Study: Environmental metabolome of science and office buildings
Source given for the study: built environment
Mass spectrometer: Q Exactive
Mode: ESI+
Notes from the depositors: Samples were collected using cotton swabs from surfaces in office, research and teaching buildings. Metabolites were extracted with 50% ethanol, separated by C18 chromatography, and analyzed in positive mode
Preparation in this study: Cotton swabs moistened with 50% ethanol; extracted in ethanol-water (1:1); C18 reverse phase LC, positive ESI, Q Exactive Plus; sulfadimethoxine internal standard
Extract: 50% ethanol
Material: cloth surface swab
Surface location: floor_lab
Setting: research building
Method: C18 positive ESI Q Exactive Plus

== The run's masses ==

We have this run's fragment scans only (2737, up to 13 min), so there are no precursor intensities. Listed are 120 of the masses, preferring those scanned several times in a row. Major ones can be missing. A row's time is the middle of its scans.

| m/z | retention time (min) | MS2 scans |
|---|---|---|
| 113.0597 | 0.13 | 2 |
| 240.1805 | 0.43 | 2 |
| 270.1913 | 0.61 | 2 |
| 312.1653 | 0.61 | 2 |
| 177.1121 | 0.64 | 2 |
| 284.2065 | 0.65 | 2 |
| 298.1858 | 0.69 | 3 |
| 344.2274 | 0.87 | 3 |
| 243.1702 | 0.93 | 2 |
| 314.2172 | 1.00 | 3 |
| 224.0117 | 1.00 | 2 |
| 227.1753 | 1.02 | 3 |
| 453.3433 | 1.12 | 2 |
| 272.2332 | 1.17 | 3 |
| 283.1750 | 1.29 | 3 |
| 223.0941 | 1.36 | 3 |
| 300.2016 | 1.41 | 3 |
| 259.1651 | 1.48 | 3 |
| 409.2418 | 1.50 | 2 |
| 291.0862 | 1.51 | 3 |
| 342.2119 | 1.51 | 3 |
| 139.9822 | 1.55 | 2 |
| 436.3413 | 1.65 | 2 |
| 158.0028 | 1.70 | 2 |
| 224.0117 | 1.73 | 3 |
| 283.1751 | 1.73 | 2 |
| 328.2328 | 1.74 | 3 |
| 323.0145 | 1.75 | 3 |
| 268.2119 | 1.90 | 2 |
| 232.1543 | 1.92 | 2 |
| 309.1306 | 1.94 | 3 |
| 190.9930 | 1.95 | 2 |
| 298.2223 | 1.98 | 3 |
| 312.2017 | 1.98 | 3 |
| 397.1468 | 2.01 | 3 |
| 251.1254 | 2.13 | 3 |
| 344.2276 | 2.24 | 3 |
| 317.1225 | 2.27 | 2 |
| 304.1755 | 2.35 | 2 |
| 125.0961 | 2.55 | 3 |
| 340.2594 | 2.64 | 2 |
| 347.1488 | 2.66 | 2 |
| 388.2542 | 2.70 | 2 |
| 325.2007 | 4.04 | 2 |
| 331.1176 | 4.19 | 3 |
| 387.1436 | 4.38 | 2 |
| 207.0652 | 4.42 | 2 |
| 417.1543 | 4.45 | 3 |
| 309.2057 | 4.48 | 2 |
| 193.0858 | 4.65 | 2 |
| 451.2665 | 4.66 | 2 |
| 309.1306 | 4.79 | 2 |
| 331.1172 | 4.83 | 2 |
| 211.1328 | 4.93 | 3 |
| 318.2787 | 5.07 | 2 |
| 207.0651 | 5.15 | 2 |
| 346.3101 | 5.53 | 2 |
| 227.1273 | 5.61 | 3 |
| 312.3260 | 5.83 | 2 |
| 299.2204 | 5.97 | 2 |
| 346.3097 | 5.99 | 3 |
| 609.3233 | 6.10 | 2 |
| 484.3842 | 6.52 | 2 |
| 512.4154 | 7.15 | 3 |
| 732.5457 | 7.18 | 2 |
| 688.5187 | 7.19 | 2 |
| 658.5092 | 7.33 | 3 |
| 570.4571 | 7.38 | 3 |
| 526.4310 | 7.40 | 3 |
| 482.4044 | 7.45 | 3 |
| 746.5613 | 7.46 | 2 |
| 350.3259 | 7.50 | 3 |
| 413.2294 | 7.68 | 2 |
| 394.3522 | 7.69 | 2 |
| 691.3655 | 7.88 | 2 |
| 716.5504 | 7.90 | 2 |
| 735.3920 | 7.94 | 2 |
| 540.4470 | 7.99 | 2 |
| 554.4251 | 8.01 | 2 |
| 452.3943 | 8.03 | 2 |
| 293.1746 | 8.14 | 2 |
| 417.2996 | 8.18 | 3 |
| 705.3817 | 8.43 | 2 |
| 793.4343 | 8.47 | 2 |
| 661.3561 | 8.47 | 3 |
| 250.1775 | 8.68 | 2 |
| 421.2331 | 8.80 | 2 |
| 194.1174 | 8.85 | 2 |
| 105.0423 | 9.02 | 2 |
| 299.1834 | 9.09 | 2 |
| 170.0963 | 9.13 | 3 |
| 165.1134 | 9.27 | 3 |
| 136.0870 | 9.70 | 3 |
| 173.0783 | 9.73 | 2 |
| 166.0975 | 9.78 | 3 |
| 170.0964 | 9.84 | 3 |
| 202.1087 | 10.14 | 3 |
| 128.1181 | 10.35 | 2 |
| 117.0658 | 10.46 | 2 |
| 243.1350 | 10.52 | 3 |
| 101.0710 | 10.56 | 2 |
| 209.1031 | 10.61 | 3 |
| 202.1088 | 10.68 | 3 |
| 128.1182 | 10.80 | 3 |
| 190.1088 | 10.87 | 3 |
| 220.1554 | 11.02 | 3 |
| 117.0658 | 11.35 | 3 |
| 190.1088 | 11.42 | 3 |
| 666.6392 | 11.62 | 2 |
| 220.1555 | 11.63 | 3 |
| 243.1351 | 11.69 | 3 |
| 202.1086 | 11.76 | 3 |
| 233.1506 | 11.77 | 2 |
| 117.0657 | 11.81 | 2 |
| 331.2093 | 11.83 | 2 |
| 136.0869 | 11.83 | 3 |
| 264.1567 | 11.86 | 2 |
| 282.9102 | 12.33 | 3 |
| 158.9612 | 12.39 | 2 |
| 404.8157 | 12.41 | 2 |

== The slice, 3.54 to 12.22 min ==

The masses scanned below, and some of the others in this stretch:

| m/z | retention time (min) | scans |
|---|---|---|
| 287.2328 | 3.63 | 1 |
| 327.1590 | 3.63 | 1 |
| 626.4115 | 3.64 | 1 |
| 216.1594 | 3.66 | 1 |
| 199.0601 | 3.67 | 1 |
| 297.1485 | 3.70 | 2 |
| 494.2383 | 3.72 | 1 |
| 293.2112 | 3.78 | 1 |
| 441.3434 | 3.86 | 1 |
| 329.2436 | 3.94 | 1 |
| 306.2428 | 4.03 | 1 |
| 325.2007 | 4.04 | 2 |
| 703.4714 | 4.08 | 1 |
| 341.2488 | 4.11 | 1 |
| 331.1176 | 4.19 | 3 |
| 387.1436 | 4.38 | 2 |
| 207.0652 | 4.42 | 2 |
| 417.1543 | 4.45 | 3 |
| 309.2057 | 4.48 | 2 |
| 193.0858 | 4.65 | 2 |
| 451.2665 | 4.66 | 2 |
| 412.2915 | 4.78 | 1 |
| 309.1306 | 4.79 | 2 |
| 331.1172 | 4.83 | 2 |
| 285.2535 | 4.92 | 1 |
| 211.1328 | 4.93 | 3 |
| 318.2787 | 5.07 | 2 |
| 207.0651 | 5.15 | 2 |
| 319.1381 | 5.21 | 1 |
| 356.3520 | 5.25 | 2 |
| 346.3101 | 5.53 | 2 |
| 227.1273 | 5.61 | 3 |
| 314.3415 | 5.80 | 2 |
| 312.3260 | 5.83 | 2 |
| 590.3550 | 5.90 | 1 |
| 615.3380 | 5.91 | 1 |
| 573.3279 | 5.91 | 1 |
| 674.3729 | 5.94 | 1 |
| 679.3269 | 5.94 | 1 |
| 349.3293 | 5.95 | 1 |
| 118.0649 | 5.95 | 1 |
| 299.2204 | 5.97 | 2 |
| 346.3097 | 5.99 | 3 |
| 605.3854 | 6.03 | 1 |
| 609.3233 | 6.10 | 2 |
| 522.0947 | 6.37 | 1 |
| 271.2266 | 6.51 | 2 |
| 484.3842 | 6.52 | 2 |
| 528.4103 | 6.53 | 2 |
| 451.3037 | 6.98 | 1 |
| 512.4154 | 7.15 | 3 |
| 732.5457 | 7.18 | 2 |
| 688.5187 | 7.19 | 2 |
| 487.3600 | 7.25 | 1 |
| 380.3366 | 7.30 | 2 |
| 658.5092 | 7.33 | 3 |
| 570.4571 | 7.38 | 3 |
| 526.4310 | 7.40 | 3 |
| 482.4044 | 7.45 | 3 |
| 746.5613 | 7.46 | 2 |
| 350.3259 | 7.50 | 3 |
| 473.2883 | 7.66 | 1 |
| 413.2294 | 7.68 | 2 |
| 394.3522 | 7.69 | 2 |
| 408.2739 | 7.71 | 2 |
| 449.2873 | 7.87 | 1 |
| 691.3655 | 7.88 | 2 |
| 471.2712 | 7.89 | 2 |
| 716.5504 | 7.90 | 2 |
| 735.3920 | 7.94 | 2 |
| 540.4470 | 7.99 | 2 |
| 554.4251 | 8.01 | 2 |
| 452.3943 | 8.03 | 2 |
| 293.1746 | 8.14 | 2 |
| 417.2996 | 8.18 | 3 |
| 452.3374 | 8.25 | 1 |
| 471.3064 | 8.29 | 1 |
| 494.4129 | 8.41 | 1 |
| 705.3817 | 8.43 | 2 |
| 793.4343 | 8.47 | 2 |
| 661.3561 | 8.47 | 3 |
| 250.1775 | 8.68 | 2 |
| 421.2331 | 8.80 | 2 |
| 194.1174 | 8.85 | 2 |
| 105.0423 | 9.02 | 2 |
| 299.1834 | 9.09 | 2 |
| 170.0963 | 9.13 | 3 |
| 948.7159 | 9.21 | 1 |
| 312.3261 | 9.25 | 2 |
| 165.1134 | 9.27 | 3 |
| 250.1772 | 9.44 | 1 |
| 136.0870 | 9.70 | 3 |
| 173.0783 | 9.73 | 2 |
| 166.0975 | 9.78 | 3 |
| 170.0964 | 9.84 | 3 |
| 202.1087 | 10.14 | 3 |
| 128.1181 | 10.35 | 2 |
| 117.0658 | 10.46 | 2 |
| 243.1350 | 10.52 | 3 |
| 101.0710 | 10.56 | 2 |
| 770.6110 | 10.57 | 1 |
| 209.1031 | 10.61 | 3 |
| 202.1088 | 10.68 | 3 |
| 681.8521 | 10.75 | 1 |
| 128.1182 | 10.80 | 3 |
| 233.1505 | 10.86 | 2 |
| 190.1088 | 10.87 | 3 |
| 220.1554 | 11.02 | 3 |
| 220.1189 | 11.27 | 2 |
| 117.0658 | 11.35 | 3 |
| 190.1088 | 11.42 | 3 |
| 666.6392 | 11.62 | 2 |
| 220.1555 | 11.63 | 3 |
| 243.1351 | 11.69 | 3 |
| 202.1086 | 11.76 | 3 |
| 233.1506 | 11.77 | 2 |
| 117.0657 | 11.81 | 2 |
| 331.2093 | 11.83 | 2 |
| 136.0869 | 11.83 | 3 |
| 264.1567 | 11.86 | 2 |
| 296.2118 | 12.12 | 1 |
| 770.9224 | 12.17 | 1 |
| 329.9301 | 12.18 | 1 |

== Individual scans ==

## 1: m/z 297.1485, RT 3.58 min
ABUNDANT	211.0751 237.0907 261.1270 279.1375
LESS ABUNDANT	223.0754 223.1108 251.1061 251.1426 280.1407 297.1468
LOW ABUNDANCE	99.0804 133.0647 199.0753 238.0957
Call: Composition C19H21O3+; not identified further. Confidence 1.00.
Peak formulas, by exact mass:
  99.0804 C6H11O+
  133.0647 C9H9O+
  199.0753 C13H11O2+
  211.0751 C14H11O2+
  223.0754 C15H11O2+
  223.1108 C16H15O+
  237.0907 C16H13O2+
  251.1061 C17H15O2+
  251.1426 C18H19O+
  261.1270 C19H17O+
  279.1375 C19H19O2+
  297.1468 C19H21O3+ (precursor)

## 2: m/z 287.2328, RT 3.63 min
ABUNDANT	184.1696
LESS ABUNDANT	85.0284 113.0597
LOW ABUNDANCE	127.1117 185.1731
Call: Composition C15H31N2O3+; not identified further. Confidence 0.92.
Chance of each structure for C15H30N2O3 [M+H]+:
  carboxymethyl-dimethyl-[3-(octanoylamino)propyl]azanium, CCCCCCCC(=O)NCCC[N+](C)(C)CC(=O)[O-] (23%)
  not listed (77%)
Peak formulas, by exact mass:
  85.0284 C4H5O2+
  113.0597 C6H9O2+
  127.1117 C8H15O+
  184.1696 C11H22NO+

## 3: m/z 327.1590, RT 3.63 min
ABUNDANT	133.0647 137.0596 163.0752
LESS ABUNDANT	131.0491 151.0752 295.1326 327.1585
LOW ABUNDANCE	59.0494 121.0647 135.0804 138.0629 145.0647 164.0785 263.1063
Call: Composition C20H23O4+; not identified further. Confidence 1.00.
Peak formulas, by exact mass:
  59.0494 C3H7O+
  121.0647 C8H9O+
  131.0491 C9H7O+
  133.0647 C9H9O+
  135.0804 C9H11O+
  137.0596 C8H9O2+
  145.0647 C10H9O+
  151.0752 C9H11O2+
  163.0752 C10H11O2+
  263.1063 C18H15O2+
  295.1326 C19H19O3+
  327.1585 C20H23O4+ (precursor)

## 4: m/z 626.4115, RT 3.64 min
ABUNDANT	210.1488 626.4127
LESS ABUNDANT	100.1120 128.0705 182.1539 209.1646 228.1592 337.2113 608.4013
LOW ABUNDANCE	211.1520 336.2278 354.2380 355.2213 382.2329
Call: Tentative composition C31H56N5O8+. Confidence 0.60.
Peak formulas, by exact mass:
  100.1120 C6H14N+
  128.0705 C6H10NO2+
  182.1539 C11H20NO+
  209.1646 C12H21N2O+
  210.1488 C12H20NO2+
  228.1592 C12H22NO3+
  336.2278 C18H30N3O3+
  337.2113 C18H29N2O4+
  354.2380 C18H32N3O4+
  382.2329 C19H32N3O5+
  608.4013 C31H54N5O7+
  626.4127 C31H56N5O8+ (precursor)

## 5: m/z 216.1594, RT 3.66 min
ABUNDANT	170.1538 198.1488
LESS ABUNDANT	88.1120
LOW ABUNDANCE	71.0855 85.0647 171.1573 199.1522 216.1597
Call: Likely formula C11H21NO3 ([M+H]+, ion C11H22NO3+). Confidence 0.99.
Chance of each structure for C11H21NO3 [M+H]+:
  6-oxo-6-(pentylamino)hexanoic acid, CCCCCNC(=O)CCCCC(=O)O (39%)
  6-(3-methylbutylamino)-6-oxohexanoic acid, CC(C)CCNC(=O)CCCCC(=O)O (19%)
  6-(2-methylbutylamino)-6-oxohexanoic acid, CCC(C)CNC(=O)CCCCC(=O)O (9%)
  not listed (33%)
Peak formulas, by exact mass:
  71.0855 C5H11+
  85.0647 C5H9O+
  88.1120 C5H14N+
  170.1538 C10H20NO+
  198.1488 C11H20NO2+
  216.1597 C11H22NO3+ (precursor)

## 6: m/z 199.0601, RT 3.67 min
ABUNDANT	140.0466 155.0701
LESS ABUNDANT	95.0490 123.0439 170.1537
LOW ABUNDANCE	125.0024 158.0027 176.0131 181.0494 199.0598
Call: Tentative: Syringic acid (C9H10O5, [M+H]+), c1c(C(=O)O)cc(OC)c(O)c1OC, or a close isomer.
Peak formulas, by exact mass:
  95.0490 C6H7O+
  123.0439 C7H7O2+
  140.0466 C7H8O3+•
  155.0701 C8H11O3+
  181.0494 C9H9O4+
  199.0598 C9H11O5+ (precursor)

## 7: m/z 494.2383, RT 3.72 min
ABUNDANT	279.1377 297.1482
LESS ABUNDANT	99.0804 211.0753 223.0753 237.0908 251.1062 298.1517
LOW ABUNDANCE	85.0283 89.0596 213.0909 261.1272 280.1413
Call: Likely formula C25H32O9 ([M+NH4]+, ion C25H36NO9+). Confidence 0.99.
Peak formulas, by exact mass:
  85.0283 C4H5O2+
  89.0596 C4H9O2+
  99.0804 C6H11O+
  211.0753 C14H11O2+
  213.0909 C14H13O2+
  223.0753 C15H11O2+
  237.0908 C16H13O2+
  251.1062 C17H15O2+
  261.1272 C19H17O+
  297.1482 C19H21O3+

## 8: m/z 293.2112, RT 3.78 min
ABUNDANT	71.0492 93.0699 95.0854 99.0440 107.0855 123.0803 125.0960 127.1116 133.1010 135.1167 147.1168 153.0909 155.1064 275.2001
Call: Composition C18H29O3+; not identified further. Confidence 1.00.
Peak formulas, by exact mass:
  71.0492 C4H7O+
  93.0699 C7H9+
  95.0854 C7H11+
  99.0440 C5H7O2+
  107.0855 C8H11+
  123.0803 C8H11O+
  125.0960 C8H13O+
  127.1116 C8H15O+
  133.1010 C10H13+
  135.1167 C10H15+
  147.1168 C11H15+
  153.0909 C9H13O2+
  155.1064 C9H15O2+
  275.2001 C18H27O2+

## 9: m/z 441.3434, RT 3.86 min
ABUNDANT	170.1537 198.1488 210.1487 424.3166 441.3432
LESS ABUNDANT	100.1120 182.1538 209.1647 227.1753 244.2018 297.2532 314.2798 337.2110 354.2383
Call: Likely formula C23H44N4O4 ([M+H]+, ion C23H45N4O4+). Confidence 0.98.
Peak formulas, by exact mass:
  100.1120 C6H14N+
  170.1537 C10H20NO+
  182.1538 C11H20NO+
  198.1488 C11H20NO2+
  209.1647 C12H21N2O+
  210.1487 C12H20NO2+
  227.1753 C12H23N2O2+
  244.2018 C12H26N3O2+
  297.2532 C17H33N2O2+
  314.2798 C17H36N3O2+
  354.2383 C18H32N3O4+
  424.3166 C23H42N3O4+
  441.3432 C23H45N4O4+ (precursor)

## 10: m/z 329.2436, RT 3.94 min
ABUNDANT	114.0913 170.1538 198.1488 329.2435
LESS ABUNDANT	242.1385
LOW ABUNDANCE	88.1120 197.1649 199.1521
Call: Likely formula C17H32N2O4 ([M+H]+, ion C17H33N2O4+). Confidence 1.00. Class: Fatty Acyls.
Chance of each structure for C17H32N2O4 [M+H]+:
  CCCCCNC(=O)CCCCC(=O)NCCCCCC(=O)O (in silico) (21%)
  not listed (79%)
Peak formulas, by exact mass:
  88.1120 C5H14N+
  114.0913 C6H12NO+
  170.1538 C10H20NO+
  197.1649 C11H21N2O+
  198.1488 C11H20NO2+
  242.1385 C12H20NO4+
  329.2435 C17H33N2O4+ (precursor)

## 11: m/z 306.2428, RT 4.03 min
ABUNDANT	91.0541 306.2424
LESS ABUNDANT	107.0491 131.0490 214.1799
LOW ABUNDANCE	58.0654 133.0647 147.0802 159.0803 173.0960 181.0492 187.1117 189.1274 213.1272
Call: Likely formula C19H32NO2 ([M]+, ion C19H32NO2+). Confidence 0.93.
Chance of each structure for C19H32NO2 [M]+:
  C[N+](C)(CCCCCCCCCC(=O)O)Cc1ccccc1 (in silico) (14%)
  not listed (86%)
Peak formulas, by exact mass:
  58.0654 C3H8N+
  91.0541 C7H7+
  107.0491 C7H7O+
  131.0490 C9H7O+
  133.0647 C9H9O+
  147.0802 C10H11O+
  159.0803 C11H11O+
  189.1274 C13H17O+
  214.1799 C12H24NO2+
  306.2424 C19H32NO2+ (precursor)

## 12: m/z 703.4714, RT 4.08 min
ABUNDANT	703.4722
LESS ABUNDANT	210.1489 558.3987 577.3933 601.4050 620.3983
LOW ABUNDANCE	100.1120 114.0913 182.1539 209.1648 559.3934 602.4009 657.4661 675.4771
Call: Tentative formulas, best first: C40H67N2O6S+, score 0.27; C36H67N2O11+, score 0.09. Precursor loses CO to 675.4771, CH2O2 to 657.4661. By mass alone: 114.0913 C6H12NO+, 100.1120 C6H14N+.

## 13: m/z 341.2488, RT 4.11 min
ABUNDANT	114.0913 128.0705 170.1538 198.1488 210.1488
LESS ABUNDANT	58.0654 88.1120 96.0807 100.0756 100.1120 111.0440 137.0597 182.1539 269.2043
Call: By mass alone: 137.0597 C8H9O2+, 128.0705 C6H10NO2+, 114.0913 C6H12NO+, 111.0440 C6H7O2+, 100.1120 C6H14N+, 100.0756 C5H10NO+, 96.0807 C6H10N+, 88.1120 C5H14N+, 58.0654 C3H8N+.

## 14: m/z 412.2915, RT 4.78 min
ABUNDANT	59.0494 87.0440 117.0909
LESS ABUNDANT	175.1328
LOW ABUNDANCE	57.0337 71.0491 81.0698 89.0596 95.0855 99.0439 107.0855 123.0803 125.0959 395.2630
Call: Tentative composition C19H42NO8+. Confidence 0.66.
Chance of each structure for C19H38O8 [M+NH4]+:
  CC(COC(C)COC(C)COC(C)COC(C)COC(C)CO)OC=O (in silico) (10%)
  CC(O)COC(C)COC(C)COC(C)COC(C)COC(C)COC=O (in silico) (6%)
  not listed (84%)
Peak formulas, by exact mass:
  57.0337 C3H5O+
  59.0494 C3H7O+
  71.0491 C4H7O+
  81.0698 C6H9+
  87.0440 C4H7O2+
  89.0596 C4H9O2+
  95.0855 C7H11+
  99.0439 C5H7O2+
  107.0855 C8H11+
  117.0909 C6H13O2+
  123.0803 C8H11O+
  125.0959 C8H13O+
  175.1328 C9H19O3+
  395.2630 C19H39O8+

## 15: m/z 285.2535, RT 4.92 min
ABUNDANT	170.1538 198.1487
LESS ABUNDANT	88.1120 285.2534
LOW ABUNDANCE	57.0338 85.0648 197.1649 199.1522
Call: Tentatively N,N'-dipentylhexanediamide, CCCCCNC(=O)CCCCC(=O)NCCCCC (C16H32N2O2, [M+H]+). Confidence 0.58. Class: Fatty Acyls.
Chance of each structure for C16H32N2O2 [M+H]+:
  N,N'-dipentylhexanediamide, CCCCCNC(=O)CCCCC(=O)NCCCCC (58%)
  N,N'-bis(3-methylbutyl)hexanediamide, CC(C)CCNC(=O)CCCCC(=O)NCCC(C)C (6%)
  not listed (36%)
Peak formulas, by exact mass:
  57.0338 C3H5O+
  85.0648 C5H9O+
  88.1120 C5H14N+
  170.1538 C10H20NO+
  197.1649 C11H21N2O+
  198.1487 C11H20NO2+
  285.2534 C16H33N2O2+ (precursor)

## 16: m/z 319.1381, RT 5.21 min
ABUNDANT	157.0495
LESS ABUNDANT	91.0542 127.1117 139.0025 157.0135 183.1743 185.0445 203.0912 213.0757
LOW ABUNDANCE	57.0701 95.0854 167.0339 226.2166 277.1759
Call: [M+H]+ of C14H22O8, probably Acetyltriethyl citrate, CCOC(=O)CC(CC(=O)OCC)(OC(C)=O)C(=O)OCC. Confidence 0.73.
Chance of each structure for C14H22O8 [M+H]+:
  Acetyltriethyl citrate, CCOC(=O)CC(CC(=O)OCC)(OC(C)=O)C(=O)OCC (73%)
  CCOC(=O)CC(CC(=O)OC(C)=O)(OCC)C(=O)OCC (10%)
  not listed (17%)
Peak formulas, by exact mass:
  57.0701 C4H9+
  91.0542 C7H7+
  95.0854 C7H11+
  127.1117 C8H15O+
  157.0135 C6H5O5+
  157.0495 C7H9O4+
  167.0339 C8H7O4+
  185.0445 C8H9O5+
  203.0912 C9H15O5+
  213.0757 C10H13O5+

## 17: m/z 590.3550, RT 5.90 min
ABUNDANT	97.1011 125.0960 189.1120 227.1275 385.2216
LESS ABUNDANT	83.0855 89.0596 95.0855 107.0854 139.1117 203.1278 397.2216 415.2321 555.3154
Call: Tentative composition C29H52NO11+.
Peak formulas, by exact mass:
  83.0855 C6H11+
  89.0596 C4H9O2+
  95.0855 C7H11+
  97.1011 C7H13+
  107.0854 C8H11+
  125.0960 C8H13O+
  139.1117 C9H15O+
  189.1120 C9H17O4+
  203.1278 C10H19O4+
  227.1275 C12H19O4+
  385.2216 C20H33O7+
  397.2216 C21H33O7+
  415.2321 C21H35O8+
  555.3154 C29H47O10+

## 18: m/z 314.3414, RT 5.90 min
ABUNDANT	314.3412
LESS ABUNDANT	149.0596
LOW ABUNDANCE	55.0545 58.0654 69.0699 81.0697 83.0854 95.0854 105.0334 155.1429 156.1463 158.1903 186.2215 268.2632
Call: Tentative composition C20H44NO+. This scan alone may not settle the call.

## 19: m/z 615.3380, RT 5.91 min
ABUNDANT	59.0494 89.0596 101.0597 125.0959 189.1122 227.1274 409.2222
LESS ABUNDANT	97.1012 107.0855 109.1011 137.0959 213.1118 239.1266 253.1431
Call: Likely formula C31H50O12 ([M+H]+, ion C31H51O12+). Confidence 0.78.
Peak formulas, by exact mass:
  59.0494 C3H7O+
  89.0596 C4H9O2+
  97.1012 C7H13+
  101.0597 C5H9O2+
  107.0855 C8H11+
  109.1011 C8H13+
  125.0959 C8H13O+
  137.0959 C9H13O+
  189.1122 C9H17O4+
  213.1118 C11H17O4+
  227.1274 C12H19O4+
  253.1431 C14H21O4+
  409.2222 C22H33O7+

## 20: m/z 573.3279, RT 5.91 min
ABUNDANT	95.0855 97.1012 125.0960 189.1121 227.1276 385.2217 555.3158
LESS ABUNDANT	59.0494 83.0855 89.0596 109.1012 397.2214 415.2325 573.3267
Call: Tentative composition C29H49O11+. This ion alone may not settle the call. Confidence 0.52.
Peak formulas, by exact mass:
  59.0494 C3H7O+
  83.0855 C6H11+
  89.0596 C4H9O2+
  95.0855 C7H11+
  97.1012 C7H13+
  109.1012 C8H13+
  125.0960 C8H13O+
  189.1121 C9H17O4+
  227.1276 C12H19O4+
  385.2217 C20H33O7+
  397.2214 C21H33O7+
  415.2325 C21H35O8+
  555.3158 C29H47O10+
  573.3267 C29H49O11+ (precursor)

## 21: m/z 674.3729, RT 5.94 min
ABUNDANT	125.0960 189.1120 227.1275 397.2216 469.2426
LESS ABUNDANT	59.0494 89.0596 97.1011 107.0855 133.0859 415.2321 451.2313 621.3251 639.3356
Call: Tentative composition C33H56NO13+. This ion alone may not settle the call. Confidence 0.54.
Peak formulas, by exact mass:
  59.0494 C3H7O+
  89.0596 C4H9O2+
  97.1011 C7H13+
  107.0855 C8H11+
  125.0960 C8H13O+
  133.0859 C6H13O3+
  189.1120 C9H17O4+
  227.1275 C12H19O4+
  397.2216 C21H33O7+
  415.2321 C21H35O8+
  451.2313 C24H35O8+
  469.2426 C24H37O9+
  621.3251 C33H49O11+
  639.3356 C33H51O12+

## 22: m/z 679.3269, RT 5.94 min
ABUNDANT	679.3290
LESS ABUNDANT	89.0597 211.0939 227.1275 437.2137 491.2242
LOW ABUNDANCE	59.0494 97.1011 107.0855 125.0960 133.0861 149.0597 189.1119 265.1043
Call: Likely formula C33H52O13 ([M+Na]+, ion C33H52NaO13+). This ion alone may not settle the call. Confidence 0.79.
Peak formulas, by exact mass:
  59.0494 C3H7O+
  89.0597 C4H9O2+
  97.1011 C7H13+
  107.0855 C8H11+
  125.0960 C8H13O+
  133.0861 C6H13O3+
  149.0597 C9H9O2+
  189.1119 C9H17O4+
  211.0939 C9H16NaO4+
  227.1275 C12H19O4+
  265.1043 C12H18NaO5+
  437.2137 C21H34NaO8+
  491.2242 C24H36NaO9+
  679.3290 C33H52NaO13+ (precursor)

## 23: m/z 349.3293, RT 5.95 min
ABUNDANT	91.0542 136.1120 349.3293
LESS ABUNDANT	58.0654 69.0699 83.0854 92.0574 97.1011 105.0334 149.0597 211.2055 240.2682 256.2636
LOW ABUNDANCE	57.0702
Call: Likely formula C23H42NO ([M]+, ion C23H42NO+). What was isolated is the M+1 isotope of that ion. Confidence 0.85.

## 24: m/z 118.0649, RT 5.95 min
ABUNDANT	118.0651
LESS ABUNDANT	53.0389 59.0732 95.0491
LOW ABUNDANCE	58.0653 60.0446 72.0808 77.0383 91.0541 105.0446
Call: Composition C8H8N+; not identified further.

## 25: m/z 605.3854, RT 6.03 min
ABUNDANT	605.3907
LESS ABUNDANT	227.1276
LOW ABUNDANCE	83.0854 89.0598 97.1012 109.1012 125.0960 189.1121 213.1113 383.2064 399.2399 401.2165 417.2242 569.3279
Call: By mass alone: 125.0960 C8H13O+, 109.1012 C8H13+, 97.1012 C7H13+, 89.0598 C4H9O2+, 83.0854 C6H11+. Commonly read as 89.0598 (polyethylene glycol unit), though other structures fit.

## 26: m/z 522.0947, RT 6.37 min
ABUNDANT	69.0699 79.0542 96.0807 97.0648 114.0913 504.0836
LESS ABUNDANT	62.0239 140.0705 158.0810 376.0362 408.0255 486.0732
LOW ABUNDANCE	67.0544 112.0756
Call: Tentative formulas, best first: C15H24NO19+, score 0.45; C26H21NO9P+, score 0.32. Precursor loses H2O to 504.0836, 2 H2O to 486.0732, C6H10O4 to 376.0362. By mass alone: 158.0810 C7H12NO3+, 140.0705 C7H10NO2+, 114.0913 C6H12NO+, 112.0756 C6H10NO+, 97.0648 C6H9O+, 96.0807 C6H10N+, 79.0542 C6H7+, 69.0699 C5H9+, 67.0544 C5H7+.

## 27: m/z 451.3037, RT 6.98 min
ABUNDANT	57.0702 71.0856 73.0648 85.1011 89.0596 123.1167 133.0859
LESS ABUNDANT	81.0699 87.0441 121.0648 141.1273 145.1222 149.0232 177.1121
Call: Likely formula C26H42O6 ([M+H]+, ion C26H43O6+). This ion alone may not settle the call. Confidence 0.75.
Peak formulas, by exact mass:
  57.0702 C4H9+
  71.0856 C5H11+
  73.0648 C4H9O+
  81.0699 C6H9+
  85.1011 C6H13+
  87.0441 C4H7O2+
  121.0648 C8H9O+
  123.1167 C9H15+
  141.1273 C9H17O+
  145.1222 C8H17O2+
  149.0232 C8H5O3+

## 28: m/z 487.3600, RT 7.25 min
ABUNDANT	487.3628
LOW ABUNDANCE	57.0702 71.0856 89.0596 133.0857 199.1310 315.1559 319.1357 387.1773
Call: [M+Na]+ of C25H52O7; a weak lead is CCCCCCCCCCCCCOCCOCCOCCOCCOCCOCCO or something close to it. Confidence 0.66.
Peak formulas, by exact mass:
  57.0702 C4H9+
  71.0856 C5H11+
  199.1310 C9H20NaO3+
  487.3628 C25H52NaO7+ (precursor)

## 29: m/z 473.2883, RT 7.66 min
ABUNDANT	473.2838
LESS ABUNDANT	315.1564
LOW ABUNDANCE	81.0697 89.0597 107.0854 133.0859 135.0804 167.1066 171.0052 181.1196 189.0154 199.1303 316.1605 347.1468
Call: By mass alone: 167.1066 C10H15O2+, 135.0804 C9H11O+, 133.0859 C6H13O3+, 107.0854 C8H11+, 89.0597 C4H9O2+, 81.0697 C6H9+. Commonly read as 133.0859 (polyethylene glycol unit), 89.0597 (polyethylene glycol unit), though other structures fit.

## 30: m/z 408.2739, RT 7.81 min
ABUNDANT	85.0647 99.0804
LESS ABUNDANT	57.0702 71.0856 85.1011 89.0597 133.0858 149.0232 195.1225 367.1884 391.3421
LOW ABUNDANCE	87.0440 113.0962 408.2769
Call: Tentative composition C23H38NO5+. Confidence 0.65.
Peak formulas, by exact mass:
  57.0702 C4H9+
  71.0856 C5H11+
  85.0647 C5H9O+
  85.1011 C6H13+
  87.0440 C4H7O2+
  99.0804 C6H11O+
  113.0962 C7H13O+
  149.0232 C8H5O3+
  195.1225 C8H19O5+
  408.2769 C23H38NO5+ (precursor)

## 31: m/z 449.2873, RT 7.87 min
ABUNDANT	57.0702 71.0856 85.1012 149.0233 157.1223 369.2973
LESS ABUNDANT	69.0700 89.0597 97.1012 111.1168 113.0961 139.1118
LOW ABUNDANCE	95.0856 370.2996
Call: Tentative formulas, best first: C24H42NaO6+, score 0.17. By mass alone: 157.1223 C9H17O2+, 139.1118 C9H15O+, 113.0961 C7H13O+, 111.1168 C8H15+, 97.1012 C7H13+, 95.0856 C7H11+, 89.0597 C4H9O2+, 85.1012 C6H13+, 71.0856 C5H11+, 69.0700 C5H9+, 57.0702 C4H9+.

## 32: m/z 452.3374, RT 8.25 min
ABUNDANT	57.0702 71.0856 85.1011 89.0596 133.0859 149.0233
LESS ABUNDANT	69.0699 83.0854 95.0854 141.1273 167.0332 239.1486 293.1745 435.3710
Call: Likely formula C26H42O5 ([M+NH4]+, ion C26H46NO5+). Confidence 0.76.
Peak formulas, by exact mass:
  57.0702 C4H9+
  69.0699 C5H9+
  71.0856 C5H11+
  83.0854 C6H11+
  85.1011 C6H13+
  95.0854 C7H11+
  141.1273 C9H17O+
  149.0233 C8H5O3+
  167.0332 C8H7O4+
  293.1745 C17H25O4+

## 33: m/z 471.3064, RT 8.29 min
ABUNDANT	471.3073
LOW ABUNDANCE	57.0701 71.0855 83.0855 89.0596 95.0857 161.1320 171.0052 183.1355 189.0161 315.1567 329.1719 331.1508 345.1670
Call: Likely formula C27H44O5 ([M+Na]+, ion C27H44NaO5+). This scan alone may not settle the call. Confidence 0.79.
Peak formulas, by exact mass:
  57.0701 C4H9+
  71.0855 C5H11+
  83.0855 C6H11+
  95.0857 C7H11+
  161.1320 C12H17+
  183.1355 C9H20NaO2+
  189.0161 C8H6NaO4+
  315.1567 C17H24NaO4+
  329.1719 C18H26NaO4+
  331.1508 C17H24NaO5+
  345.1670 C18H26NaO5+
  471.3073 C27H44NaO5+ (precursor)

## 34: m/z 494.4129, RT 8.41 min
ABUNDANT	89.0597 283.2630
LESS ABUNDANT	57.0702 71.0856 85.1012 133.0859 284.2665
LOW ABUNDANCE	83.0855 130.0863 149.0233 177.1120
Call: Likely formula C27H56O7 ([M+H]+, ion C27H57O7+). What was isolated is the M+1 isotope of that ion. Confidence 0.78.

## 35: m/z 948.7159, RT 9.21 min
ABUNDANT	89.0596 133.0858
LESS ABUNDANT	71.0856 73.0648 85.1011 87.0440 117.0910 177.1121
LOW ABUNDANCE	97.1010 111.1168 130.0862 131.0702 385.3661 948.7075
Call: Likely formula C48H98O16 ([M+NH4]+, ion C48H102NO16+). Confidence 0.87.
Chance of each structure for C48H98O16 [M+NH4]+:
  CCCCCCCCCCCCCCCCCCOCCOCCOCCOCCOCCOCCOCCOCCOCCOCCOCCOCCOCCOCCOCCO (48%)
  not listed (52%)
Peak formulas, by exact mass:
  71.0856 C5H11+
  73.0648 C4H9O+
  85.1011 C6H13+
  87.0440 C4H7O2+
  89.0596 C4H9O2+
  97.1010 C7H13+
  111.1168 C8H15+
  117.0910 C6H13O2+
  131.0702 C6H11O3+
  133.0858 C6H13O3+
  177.1121 C8H17O4+
  385.3661 C24H49O3+
  948.7075 C48H102NO16+ (precursor)

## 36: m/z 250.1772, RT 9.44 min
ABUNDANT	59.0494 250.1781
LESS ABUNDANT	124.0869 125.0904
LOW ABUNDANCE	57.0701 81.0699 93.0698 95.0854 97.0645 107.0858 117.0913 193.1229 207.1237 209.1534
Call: Tentative composition C13H25NNaO2+. This ion alone may not settle the call. Confidence 0.89.
Peak formulas, by exact mass:
  57.0701 C4H9+
  59.0494 C3H7O+
  81.0699 C6H9+
  93.0698 C7H9+
  95.0854 C7H11+
  97.0645 C6H9O+
  107.0858 C8H11+
  117.0913 C6H13O2+
  209.1534 C13H21O2+
  250.1781 C13H25NNaO2+ (precursor)

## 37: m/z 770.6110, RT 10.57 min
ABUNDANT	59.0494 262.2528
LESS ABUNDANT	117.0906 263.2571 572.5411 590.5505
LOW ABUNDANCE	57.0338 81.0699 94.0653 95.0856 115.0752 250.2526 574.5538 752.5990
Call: Likely formula C44H83NO9 ([M+H]+, ion C44H84NO9+). Confidence 0.81.
Peak formulas, by exact mass:
  57.0338 C3H5O+
  59.0494 C3H7O+
  81.0699 C6H9+
  94.0653 C6H8N+
  95.0856 C7H11+
  115.0752 C6H11O2+
  117.0906 C6H13O2+
  250.2526 C17H32N+
  262.2528 C18H32N+
  572.5411 C38H70NO2+
  574.5538 C38H72NO2+
  590.5505 C38H72NO3+

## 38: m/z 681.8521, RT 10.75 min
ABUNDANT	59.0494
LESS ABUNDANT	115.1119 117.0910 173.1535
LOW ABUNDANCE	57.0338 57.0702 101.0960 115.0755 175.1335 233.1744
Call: By mass alone: 173.1535 C10H21O2+, 117.0910 C6H13O2+, 115.1119 C7H15O+, 59.0494 C3H7O+, 57.0702 C4H9+, 57.0338 C3H5O+.

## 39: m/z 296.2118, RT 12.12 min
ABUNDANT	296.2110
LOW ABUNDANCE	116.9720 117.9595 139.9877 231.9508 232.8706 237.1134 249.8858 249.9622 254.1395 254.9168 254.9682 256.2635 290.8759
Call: No annotation.

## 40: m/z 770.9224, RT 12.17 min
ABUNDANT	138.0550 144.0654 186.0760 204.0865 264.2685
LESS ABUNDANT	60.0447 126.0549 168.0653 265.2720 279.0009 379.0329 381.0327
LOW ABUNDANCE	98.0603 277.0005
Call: By mass alone: 168.0653 C8H10NO3+, 144.0654 C6H10NO3+, 138.0550 C7H8NO2+, 126.0549 C6H8NO2+, 98.0603 C5H8NO+, 60.0447 C2H6NO+.

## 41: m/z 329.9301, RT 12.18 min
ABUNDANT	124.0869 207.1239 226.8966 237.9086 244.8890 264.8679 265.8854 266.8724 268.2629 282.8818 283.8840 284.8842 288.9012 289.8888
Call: Reads as inorganic or metal-containing ion. Confidence 0.80.

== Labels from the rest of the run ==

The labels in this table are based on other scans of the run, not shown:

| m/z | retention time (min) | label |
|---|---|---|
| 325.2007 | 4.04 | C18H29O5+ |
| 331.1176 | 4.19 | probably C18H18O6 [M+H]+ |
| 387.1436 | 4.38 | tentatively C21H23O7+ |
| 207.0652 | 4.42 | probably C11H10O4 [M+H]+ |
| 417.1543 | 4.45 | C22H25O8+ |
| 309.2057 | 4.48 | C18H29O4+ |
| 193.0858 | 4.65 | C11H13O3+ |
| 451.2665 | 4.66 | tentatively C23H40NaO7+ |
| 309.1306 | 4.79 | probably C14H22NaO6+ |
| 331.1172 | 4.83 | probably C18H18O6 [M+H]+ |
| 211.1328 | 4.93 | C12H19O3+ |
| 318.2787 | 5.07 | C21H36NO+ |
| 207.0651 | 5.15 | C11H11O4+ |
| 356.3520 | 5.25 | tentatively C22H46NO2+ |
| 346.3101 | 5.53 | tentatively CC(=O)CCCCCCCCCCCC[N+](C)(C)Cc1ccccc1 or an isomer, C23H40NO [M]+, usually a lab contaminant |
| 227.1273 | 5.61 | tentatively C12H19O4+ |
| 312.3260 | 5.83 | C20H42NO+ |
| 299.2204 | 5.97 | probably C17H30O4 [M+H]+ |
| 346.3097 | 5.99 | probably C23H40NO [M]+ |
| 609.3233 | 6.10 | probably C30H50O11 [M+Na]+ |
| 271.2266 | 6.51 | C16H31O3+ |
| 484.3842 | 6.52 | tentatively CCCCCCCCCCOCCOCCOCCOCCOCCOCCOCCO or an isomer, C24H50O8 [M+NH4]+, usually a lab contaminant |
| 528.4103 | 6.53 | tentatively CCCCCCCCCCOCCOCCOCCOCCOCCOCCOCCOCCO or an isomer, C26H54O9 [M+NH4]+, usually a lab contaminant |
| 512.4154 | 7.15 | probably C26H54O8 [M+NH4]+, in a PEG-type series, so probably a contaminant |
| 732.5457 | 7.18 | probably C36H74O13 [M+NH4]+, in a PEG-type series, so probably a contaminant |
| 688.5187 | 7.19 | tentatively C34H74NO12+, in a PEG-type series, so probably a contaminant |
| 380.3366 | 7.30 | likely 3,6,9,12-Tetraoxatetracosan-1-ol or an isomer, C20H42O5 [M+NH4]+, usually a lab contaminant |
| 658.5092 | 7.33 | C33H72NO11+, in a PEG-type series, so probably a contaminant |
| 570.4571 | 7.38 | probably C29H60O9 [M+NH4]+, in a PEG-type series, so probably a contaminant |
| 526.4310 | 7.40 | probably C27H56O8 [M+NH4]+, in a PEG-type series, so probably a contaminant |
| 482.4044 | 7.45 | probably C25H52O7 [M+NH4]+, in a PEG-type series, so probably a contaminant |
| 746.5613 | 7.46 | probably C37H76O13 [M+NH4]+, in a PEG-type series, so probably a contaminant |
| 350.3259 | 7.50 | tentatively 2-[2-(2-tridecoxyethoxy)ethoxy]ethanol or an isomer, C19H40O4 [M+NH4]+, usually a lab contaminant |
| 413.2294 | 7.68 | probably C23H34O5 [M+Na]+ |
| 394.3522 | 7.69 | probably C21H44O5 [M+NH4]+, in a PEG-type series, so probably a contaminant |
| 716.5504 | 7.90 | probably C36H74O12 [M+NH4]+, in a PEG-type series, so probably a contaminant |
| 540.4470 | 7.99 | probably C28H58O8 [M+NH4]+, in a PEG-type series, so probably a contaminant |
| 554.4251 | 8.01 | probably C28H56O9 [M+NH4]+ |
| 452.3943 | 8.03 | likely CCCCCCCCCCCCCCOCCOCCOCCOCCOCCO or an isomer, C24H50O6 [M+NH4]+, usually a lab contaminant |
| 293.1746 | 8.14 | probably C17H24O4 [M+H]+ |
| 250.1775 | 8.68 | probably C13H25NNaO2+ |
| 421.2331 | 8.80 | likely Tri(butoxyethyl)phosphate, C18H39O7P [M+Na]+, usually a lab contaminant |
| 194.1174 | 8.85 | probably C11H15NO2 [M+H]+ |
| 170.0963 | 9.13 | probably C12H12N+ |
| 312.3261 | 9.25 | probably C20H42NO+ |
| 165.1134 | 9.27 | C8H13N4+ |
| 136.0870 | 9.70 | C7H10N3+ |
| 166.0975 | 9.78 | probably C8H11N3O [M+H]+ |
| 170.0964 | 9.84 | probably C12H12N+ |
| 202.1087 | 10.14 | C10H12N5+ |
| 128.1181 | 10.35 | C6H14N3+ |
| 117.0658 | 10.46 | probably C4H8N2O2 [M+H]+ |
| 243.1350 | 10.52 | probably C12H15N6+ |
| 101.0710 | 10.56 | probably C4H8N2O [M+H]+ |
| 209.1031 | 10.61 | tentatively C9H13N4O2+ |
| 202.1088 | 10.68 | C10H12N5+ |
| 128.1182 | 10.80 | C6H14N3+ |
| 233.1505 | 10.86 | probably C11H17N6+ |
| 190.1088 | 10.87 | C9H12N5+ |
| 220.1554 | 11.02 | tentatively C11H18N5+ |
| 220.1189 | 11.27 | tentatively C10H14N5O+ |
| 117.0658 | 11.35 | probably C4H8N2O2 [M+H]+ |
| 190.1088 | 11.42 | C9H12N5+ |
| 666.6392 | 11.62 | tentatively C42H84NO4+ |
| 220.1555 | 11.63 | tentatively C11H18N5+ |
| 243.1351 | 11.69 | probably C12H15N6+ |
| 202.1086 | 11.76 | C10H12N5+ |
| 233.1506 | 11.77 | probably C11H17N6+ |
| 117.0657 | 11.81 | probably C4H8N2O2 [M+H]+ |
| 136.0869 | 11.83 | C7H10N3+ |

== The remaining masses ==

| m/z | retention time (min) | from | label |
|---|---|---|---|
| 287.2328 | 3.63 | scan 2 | C15H31N2O3+ |
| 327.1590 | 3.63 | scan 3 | C20H23O4+ |
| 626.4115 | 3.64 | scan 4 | tentatively C31H56N5O8+ |
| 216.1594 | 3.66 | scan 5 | probably C11H21NO3 [M+H]+ |
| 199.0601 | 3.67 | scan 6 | tentatively Syringic acid or an isomer, C9H10O5 [M+H]+ |
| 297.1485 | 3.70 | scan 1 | C19H21O3+ |
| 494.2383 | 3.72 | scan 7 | probably C25H32O9 [M+NH4]+ |
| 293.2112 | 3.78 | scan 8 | C18H29O3+ |
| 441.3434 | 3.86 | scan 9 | probably C23H44N4O4 [M+H]+ |
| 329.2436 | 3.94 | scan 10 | probably C17H32N2O4 [M+H]+ |
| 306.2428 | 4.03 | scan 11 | probably C19H32NO2 [M]+ |
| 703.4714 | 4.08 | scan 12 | not assigned |
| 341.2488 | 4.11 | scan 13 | not assigned |
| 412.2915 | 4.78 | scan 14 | tentatively C19H42NO8+ |
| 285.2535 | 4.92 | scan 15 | tentatively N,N'-dipentylhexanediamide, C16H32N2O2 [M+H]+, usually a lab contaminant |
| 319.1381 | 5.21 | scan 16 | likely Acetyltriethyl citrate, C14H22O8 [M+H]+, usually a lab contaminant |
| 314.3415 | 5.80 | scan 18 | tentatively C20H44NO+ |
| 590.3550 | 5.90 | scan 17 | tentatively C29H52NO11+ |
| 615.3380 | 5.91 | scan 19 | probably C31H50O12 [M+H]+ |
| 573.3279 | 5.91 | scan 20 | tentatively C29H49O11+ |
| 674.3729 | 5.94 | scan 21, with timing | probably [M+NH4]+ of the molecule that gives 679.3269 (C33H52O13) |
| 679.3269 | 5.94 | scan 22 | probably C33H52O13 [M+Na]+ |
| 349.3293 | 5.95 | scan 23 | perhaps an isotope peak of C23H42NO+ |
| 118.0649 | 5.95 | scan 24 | probably C8H8N+ |
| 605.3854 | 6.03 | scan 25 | not assigned |
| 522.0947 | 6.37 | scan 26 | not assigned |
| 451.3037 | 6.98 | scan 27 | probably C26H42O6 [M+H]+ |
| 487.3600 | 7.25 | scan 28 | tentatively CCCCCCCCCCCCCOCCOCCOCCOCCOCCOCCO or an isomer, C25H52O7 [M+Na]+, usually a lab contaminant |
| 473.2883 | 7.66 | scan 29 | not assigned |
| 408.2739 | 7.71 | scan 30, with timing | probably [M+NH4]+ of the molecule that gives 413.2294 (C23H34O5) |
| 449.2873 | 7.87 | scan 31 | not assigned |
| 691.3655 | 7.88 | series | likely an ethoxylated polymer, in a series 44.026 Da apart in neutral mass |
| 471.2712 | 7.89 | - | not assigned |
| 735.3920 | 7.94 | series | likely an ethoxylated polymer, in a series 44.026 Da apart in neutral mass |
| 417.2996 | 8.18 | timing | probably [M+H-H2O]+ of the molecule that gives 452.3374 (C26H42O5) |
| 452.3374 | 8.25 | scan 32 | probably C26H42O5 [M+NH4]+ |
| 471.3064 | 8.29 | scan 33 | probably C27H44O5 [M+Na]+ |
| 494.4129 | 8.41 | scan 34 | perhaps an isotope peak of C27H57O7+ |
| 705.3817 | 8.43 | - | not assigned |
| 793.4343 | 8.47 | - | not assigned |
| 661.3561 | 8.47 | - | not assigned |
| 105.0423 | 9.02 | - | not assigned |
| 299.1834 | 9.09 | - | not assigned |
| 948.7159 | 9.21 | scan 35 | probably C48H98O16 [M+NH4]+ |
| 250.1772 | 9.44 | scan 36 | tentatively C13H25NNaO2+ |
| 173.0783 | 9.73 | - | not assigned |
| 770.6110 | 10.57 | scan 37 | probably C44H83NO9 [M+H]+ |
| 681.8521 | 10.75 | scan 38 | not assigned |
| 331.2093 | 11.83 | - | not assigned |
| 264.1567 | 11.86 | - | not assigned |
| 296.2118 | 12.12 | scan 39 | not assigned |
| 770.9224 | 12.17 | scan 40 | not assigned |
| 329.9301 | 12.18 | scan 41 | probably an inorganic or metal-containing ion |

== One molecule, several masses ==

- At 5.94 min, 2 masses probably come from one molecule, C33H52O13: 679.3269 [M+Na]+ and 674.3729 [M+NH4]+.
- At 7.68 min, 2 masses probably come from one molecule, C23H34O5: 413.2294 [M+Na]+ and 408.2739 [M+NH4]+.
- At 8.25 min, 2 masses probably come from one molecule, C26H42O5: 452.3374 [M+NH4]+ and 417.2996 [M+H-H2O]+.